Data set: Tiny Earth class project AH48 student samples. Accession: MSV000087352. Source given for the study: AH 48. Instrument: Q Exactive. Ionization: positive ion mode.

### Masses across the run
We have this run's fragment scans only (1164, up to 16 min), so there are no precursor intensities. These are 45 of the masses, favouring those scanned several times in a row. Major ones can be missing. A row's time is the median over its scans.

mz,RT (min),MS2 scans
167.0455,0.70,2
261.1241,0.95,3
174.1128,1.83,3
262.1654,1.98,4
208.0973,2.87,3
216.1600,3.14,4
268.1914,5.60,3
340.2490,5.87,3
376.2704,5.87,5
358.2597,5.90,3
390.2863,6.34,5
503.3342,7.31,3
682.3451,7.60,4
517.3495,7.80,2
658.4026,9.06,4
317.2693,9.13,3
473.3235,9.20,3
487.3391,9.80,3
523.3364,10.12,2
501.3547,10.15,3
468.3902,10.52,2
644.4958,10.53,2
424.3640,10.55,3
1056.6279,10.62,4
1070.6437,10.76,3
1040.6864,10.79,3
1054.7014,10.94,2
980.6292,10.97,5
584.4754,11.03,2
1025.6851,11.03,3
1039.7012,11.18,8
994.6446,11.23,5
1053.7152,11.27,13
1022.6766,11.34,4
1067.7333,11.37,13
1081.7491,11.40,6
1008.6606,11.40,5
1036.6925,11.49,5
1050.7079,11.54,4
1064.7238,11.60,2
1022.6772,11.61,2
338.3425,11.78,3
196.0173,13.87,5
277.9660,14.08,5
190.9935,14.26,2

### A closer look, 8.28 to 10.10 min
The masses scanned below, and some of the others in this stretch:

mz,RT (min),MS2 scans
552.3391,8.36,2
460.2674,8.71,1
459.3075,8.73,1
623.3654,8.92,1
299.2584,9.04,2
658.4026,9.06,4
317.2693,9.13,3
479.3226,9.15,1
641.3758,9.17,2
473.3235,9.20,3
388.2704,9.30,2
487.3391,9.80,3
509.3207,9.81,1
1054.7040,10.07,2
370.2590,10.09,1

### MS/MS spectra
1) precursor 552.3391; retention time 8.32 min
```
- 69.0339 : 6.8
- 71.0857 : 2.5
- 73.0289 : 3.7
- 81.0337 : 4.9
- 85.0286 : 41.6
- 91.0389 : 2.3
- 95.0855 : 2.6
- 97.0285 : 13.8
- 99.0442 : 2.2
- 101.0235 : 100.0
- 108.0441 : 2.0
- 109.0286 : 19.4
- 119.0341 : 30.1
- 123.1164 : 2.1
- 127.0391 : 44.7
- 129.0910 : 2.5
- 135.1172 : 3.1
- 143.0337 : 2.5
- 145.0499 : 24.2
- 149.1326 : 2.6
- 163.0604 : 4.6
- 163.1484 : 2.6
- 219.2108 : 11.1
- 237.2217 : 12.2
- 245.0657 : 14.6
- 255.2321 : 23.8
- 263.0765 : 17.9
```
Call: C26H50NO11+; most likely C26H46O11 as [M+NH4]+. No structure assigned.
Annotated peaks:
- 69.0339 C4H5O+
- 81.0337 C5H5O+
- 85.0286 C4H5O2+
- 97.0285 C5H5O2+
- 101.0235 C4H5O3+
- 109.0286 C6H5O2+
- 119.0341 C4H7O4+
- 127.0391 C6H7O3+
- 145.0499 C6H9O4+
- 163.0604 C6H11O5+
- 219.2108 C16H27+
- 237.2217 C16H29O+
- 245.0657 C10H13O7+
- 255.2321 C16H31O2+
- 263.0765 C10H15O8+

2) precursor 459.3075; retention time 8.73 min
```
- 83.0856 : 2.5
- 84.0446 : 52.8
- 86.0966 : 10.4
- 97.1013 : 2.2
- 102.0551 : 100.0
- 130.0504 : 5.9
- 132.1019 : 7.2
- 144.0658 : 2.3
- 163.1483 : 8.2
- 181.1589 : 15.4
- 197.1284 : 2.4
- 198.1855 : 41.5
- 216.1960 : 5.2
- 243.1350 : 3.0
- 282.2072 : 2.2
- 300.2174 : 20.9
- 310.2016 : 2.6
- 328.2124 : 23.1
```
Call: C23H43N2O7+; most likely C23H42N2O7 as [M+H]+. No structure assigned.
Annotated peaks:
- 84.0446 C4H6NO+
- 86.0966 C5H12N+
- 102.0551 C4H8NO2+
- 130.0504 C5H8NO3+
- 132.1019 C6H14NO2+
- 163.1483 C12H19+
- 181.1589 C12H21O+
- 198.1855 C12H24NO+
- 216.1960 C12H26NO2+
- 300.2174 C16H30NO4+
- 328.2124 C17H30NO5+

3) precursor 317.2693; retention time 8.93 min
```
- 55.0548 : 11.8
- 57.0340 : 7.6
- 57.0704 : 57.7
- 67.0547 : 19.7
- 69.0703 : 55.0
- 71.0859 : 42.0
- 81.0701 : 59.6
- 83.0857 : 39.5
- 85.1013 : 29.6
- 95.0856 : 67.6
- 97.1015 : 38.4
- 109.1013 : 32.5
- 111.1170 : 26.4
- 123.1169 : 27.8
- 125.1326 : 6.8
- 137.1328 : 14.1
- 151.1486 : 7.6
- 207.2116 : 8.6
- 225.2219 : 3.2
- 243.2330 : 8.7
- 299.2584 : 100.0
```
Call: The ion is C18H37O4+. Class: Glycerolipids.
Annotated peaks:
- 55.0548 C4H7+
- 57.0340 C3H5O+
- 57.0704 C4H9+
- 67.0547 C5H7+
- 69.0703 C5H9+
- 71.0859 C5H11+
- 81.0701 C6H9+
- 83.0857 C6H11+
- 85.1013 C6H13+
- 95.0856 C7H11+
- 97.1015 C7H13+
- 109.1013 C8H13+
- 111.1170 C8H15+
- 123.1169 C9H15+
- 125.1326 C9H17+
- 137.1328 C10H17+
- 151.1486 C11H19+
- 207.2116 C15H27+
- 243.2330 C15H31O2+ loss of C3H6O2
- 299.2584 C18H35O3+ loss of H2O

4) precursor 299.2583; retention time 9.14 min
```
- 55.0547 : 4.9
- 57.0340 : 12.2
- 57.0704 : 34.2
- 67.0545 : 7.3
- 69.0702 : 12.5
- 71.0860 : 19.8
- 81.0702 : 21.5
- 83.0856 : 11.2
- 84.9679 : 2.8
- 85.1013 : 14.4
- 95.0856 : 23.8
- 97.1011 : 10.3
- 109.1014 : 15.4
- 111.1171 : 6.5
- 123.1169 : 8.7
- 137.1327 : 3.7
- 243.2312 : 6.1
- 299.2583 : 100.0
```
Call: The ion is C18H35O3+.
Annotated peaks:
- 55.0547 C4H7+
- 57.0340 C3H5O+
- 57.0704 C4H9+
- 67.0545 C5H7+
- 69.0702 C5H9+
- 71.0860 C5H11+
- 81.0702 C6H9+
- 83.0856 C6H11+
- 85.1013 C6H13+
- 95.0856 C7H11+
- 97.1011 C7H13+
- 109.1014 C8H13+
- 111.1171 C8H15+
- 123.1169 C9H15+
- 137.1327 C10H17+
- 243.2312 C15H31O2+ loss of C3H4O
- 299.2583 precursor

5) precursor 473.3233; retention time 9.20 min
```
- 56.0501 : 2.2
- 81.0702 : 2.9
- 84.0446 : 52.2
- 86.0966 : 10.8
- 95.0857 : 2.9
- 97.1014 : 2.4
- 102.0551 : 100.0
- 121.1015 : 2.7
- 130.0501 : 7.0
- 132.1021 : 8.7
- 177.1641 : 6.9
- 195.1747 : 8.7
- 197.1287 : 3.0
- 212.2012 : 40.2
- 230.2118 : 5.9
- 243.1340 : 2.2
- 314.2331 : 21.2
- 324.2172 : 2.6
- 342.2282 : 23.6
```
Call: C24H45N2O7+; most likely C24H44N2O7 as [M+H]+. No structure assigned.
Annotated peaks:
- 84.0446 C4H6NO+
- 86.0966 C5H12N+
- 102.0551 C4H8NO2+
- 130.0501 C5H8NO3+
- 132.1021 C6H14NO2+
- 177.1641 C13H21+
- 195.1747 C13H23O+
- 212.2012 C13H26NO+
- 230.2118 C13H28NO2+
- 314.2331 C17H32NO4+
- 342.2282 C18H32NO5+
Possible structures for C24H44N2O7 [M+H]+ (probability):
- 0.06 CCCCCCCCCCC(O)CC(=O)NC(CCC(=O)O)C(=O)NC(CC(C)C)C(=O)O (in silico)
- 0.04 CCCCCCCCCCC(O)CC(=O)NC(CCC(=O)O)C(=O)NC(C(=O)O)C(C)CC (in silico)
- 0.90 not listed

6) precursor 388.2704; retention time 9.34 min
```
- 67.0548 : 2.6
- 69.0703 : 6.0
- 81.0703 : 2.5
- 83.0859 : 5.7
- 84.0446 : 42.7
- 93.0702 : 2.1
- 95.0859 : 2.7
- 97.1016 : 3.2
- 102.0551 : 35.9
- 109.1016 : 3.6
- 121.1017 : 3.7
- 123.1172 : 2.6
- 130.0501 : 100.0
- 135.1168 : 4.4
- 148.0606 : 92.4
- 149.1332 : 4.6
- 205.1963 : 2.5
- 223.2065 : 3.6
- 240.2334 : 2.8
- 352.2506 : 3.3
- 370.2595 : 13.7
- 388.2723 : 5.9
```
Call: C20H38NO6+; most likely C20H37NO6 as [M+H]+. No structure assigned.
Annotated peaks:
- 69.0703 C5H9+
- 83.0859 C6H11+
- 84.0446 C4H6NO+
- 102.0551 C4H8NO2+
- 130.0501 C5H8NO3+
- 135.1168 C10H15+
- 148.0606 C5H10NO4+
- 149.1332 C11H17+
- 370.2595 C20H36NO5+ loss of H2O
- 388.2723 precursor

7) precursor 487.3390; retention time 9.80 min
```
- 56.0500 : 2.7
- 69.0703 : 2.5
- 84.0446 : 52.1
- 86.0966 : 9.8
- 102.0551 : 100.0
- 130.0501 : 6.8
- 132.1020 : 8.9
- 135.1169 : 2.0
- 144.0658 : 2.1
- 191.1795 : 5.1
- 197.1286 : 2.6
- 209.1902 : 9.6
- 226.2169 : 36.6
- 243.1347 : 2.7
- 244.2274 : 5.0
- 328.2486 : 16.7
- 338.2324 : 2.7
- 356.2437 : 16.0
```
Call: C25H47N2O7+; most likely C25H46N2O7 as [M+H]+. No structure assigned.
Annotated peaks:
- 84.0446 C4H6NO+
- 86.0966 C5H12N+
- 102.0551 C4H8NO2+
- 130.0501 C5H8NO3+
- 132.1020 C6H14NO2+
- 191.1795 C14H23+
- 209.1902 C14H25O+
- 226.2169 C14H28NO+
- 244.2274 C14H30NO2+
- 328.2486 C18H34NO4+
- 356.2437 C19H34NO5+
Possible structures for C25H46N2O7 [M+H]+ (probability):
- 0.13 Gageotetrin A, CCC(C)CCCCCCCC(O)CC(=O)NC(CCC(=O)O)C(=O)NC(CC(C)C)C(=O)O
- 0.06 CCCCCCCCCCCC(O)CC(=O)NC(CCC(=O)O)C(=O)NC(CC(C)C)C(=O)O (in silico)
- 0.03 CCCCCCCCCCCC(O)CC(=O)NC(CCC(=O)O)C(=O)NC(C(=O)O)C(C)CC (in silico)
- 0.78 not listed

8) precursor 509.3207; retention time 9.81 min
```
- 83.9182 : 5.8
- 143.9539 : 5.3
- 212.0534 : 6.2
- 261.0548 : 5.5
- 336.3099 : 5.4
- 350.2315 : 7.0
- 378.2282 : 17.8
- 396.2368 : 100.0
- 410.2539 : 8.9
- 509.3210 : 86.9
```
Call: Comes out with scan 7, and the two masses fit one molecule, C25H46N2O7, as [M+H]+ there and [M+Na]+ here. That would make the ion C25H46N2NaO7+.
Annotated peaks:
- 212.0534 C7H11NNaO5+
- 509.3210 precursor
Possible structures for C25H46N2O7 [M+Na]+ (probability):
- 0.14 Gageotetrin A, CCC(C)CCCCCCCC(O)CC(=O)NC(CCC(=O)O)C(=O)NC(CC(C)C)C(=O)O
- 0.09 CCCCCCCCCCCC(O)CC(=O)NC(CCC(=O)O)C(=O)NC(C(=O)O)C(C)CC (in silico)
- 0.05 CCCCCCCCCCCC(O)CC(=O)NC(CCC(=O)O)C(=O)NC(CC(C)C)C(=O)O (in silico)
- 0.72 not listed

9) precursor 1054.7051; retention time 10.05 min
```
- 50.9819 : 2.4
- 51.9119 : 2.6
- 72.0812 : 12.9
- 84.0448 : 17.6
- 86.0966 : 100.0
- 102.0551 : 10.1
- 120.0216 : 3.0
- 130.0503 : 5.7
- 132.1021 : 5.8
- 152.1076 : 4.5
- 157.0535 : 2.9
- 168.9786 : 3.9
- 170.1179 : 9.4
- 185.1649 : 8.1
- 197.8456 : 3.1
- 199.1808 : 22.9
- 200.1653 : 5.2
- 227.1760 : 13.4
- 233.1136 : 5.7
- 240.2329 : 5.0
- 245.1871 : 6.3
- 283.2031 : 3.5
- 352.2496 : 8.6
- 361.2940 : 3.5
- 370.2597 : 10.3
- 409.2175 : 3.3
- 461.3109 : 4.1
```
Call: The ion is C53H96N7O14+. This ion alone may not settle the call.
Annotated peaks:
- 72.0812 C4H10N+
- 84.0448 C4H6NO+
- 86.0966 C5H12N+
- 102.0551 C4H8NO2+
- 130.0503 C5H8NO3+
- 132.1021 C6H14NO2+
- 152.1076 C9H14NO+
- 170.1179 C9H16NO2+
- 185.1649 C10H21N2O+
- 199.1808 C11H23N2O+
- 200.1653 C11H22NO2+
- 227.1760 C12H23N2O2+
- 233.1136 C9H17N2O5+
- 240.2329 C15H30NO+
- 245.1871 C12H25N2O3+

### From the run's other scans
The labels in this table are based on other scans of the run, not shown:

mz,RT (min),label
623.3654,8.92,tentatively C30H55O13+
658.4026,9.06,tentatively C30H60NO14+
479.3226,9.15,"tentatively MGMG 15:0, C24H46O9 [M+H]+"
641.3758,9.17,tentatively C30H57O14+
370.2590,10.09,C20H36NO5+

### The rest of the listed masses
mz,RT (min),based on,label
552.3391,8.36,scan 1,probably C26H46O11 [M+NH4]+
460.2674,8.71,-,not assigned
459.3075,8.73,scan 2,probably C23H42N2O7 [M+H]+
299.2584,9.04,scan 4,C18H35O3+
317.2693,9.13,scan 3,C18H37O4+
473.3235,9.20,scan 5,probably C24H44N2O7 [M+H]+
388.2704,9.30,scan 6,probably C20H37NO6 [M+H]+
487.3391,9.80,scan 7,probably C25H46N2O7 [M+H]+
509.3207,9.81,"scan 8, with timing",probably [M+Na]+ of the molecule that gives 487.3391 (C25H46N2O7)
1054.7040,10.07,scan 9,probably C53H96N7O14+

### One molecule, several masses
- At 9.80 min, 2 masses probably come from one molecule, C25H46N2O7: 487.3391 [M+H]+ and 509.3207 [M+Na]+.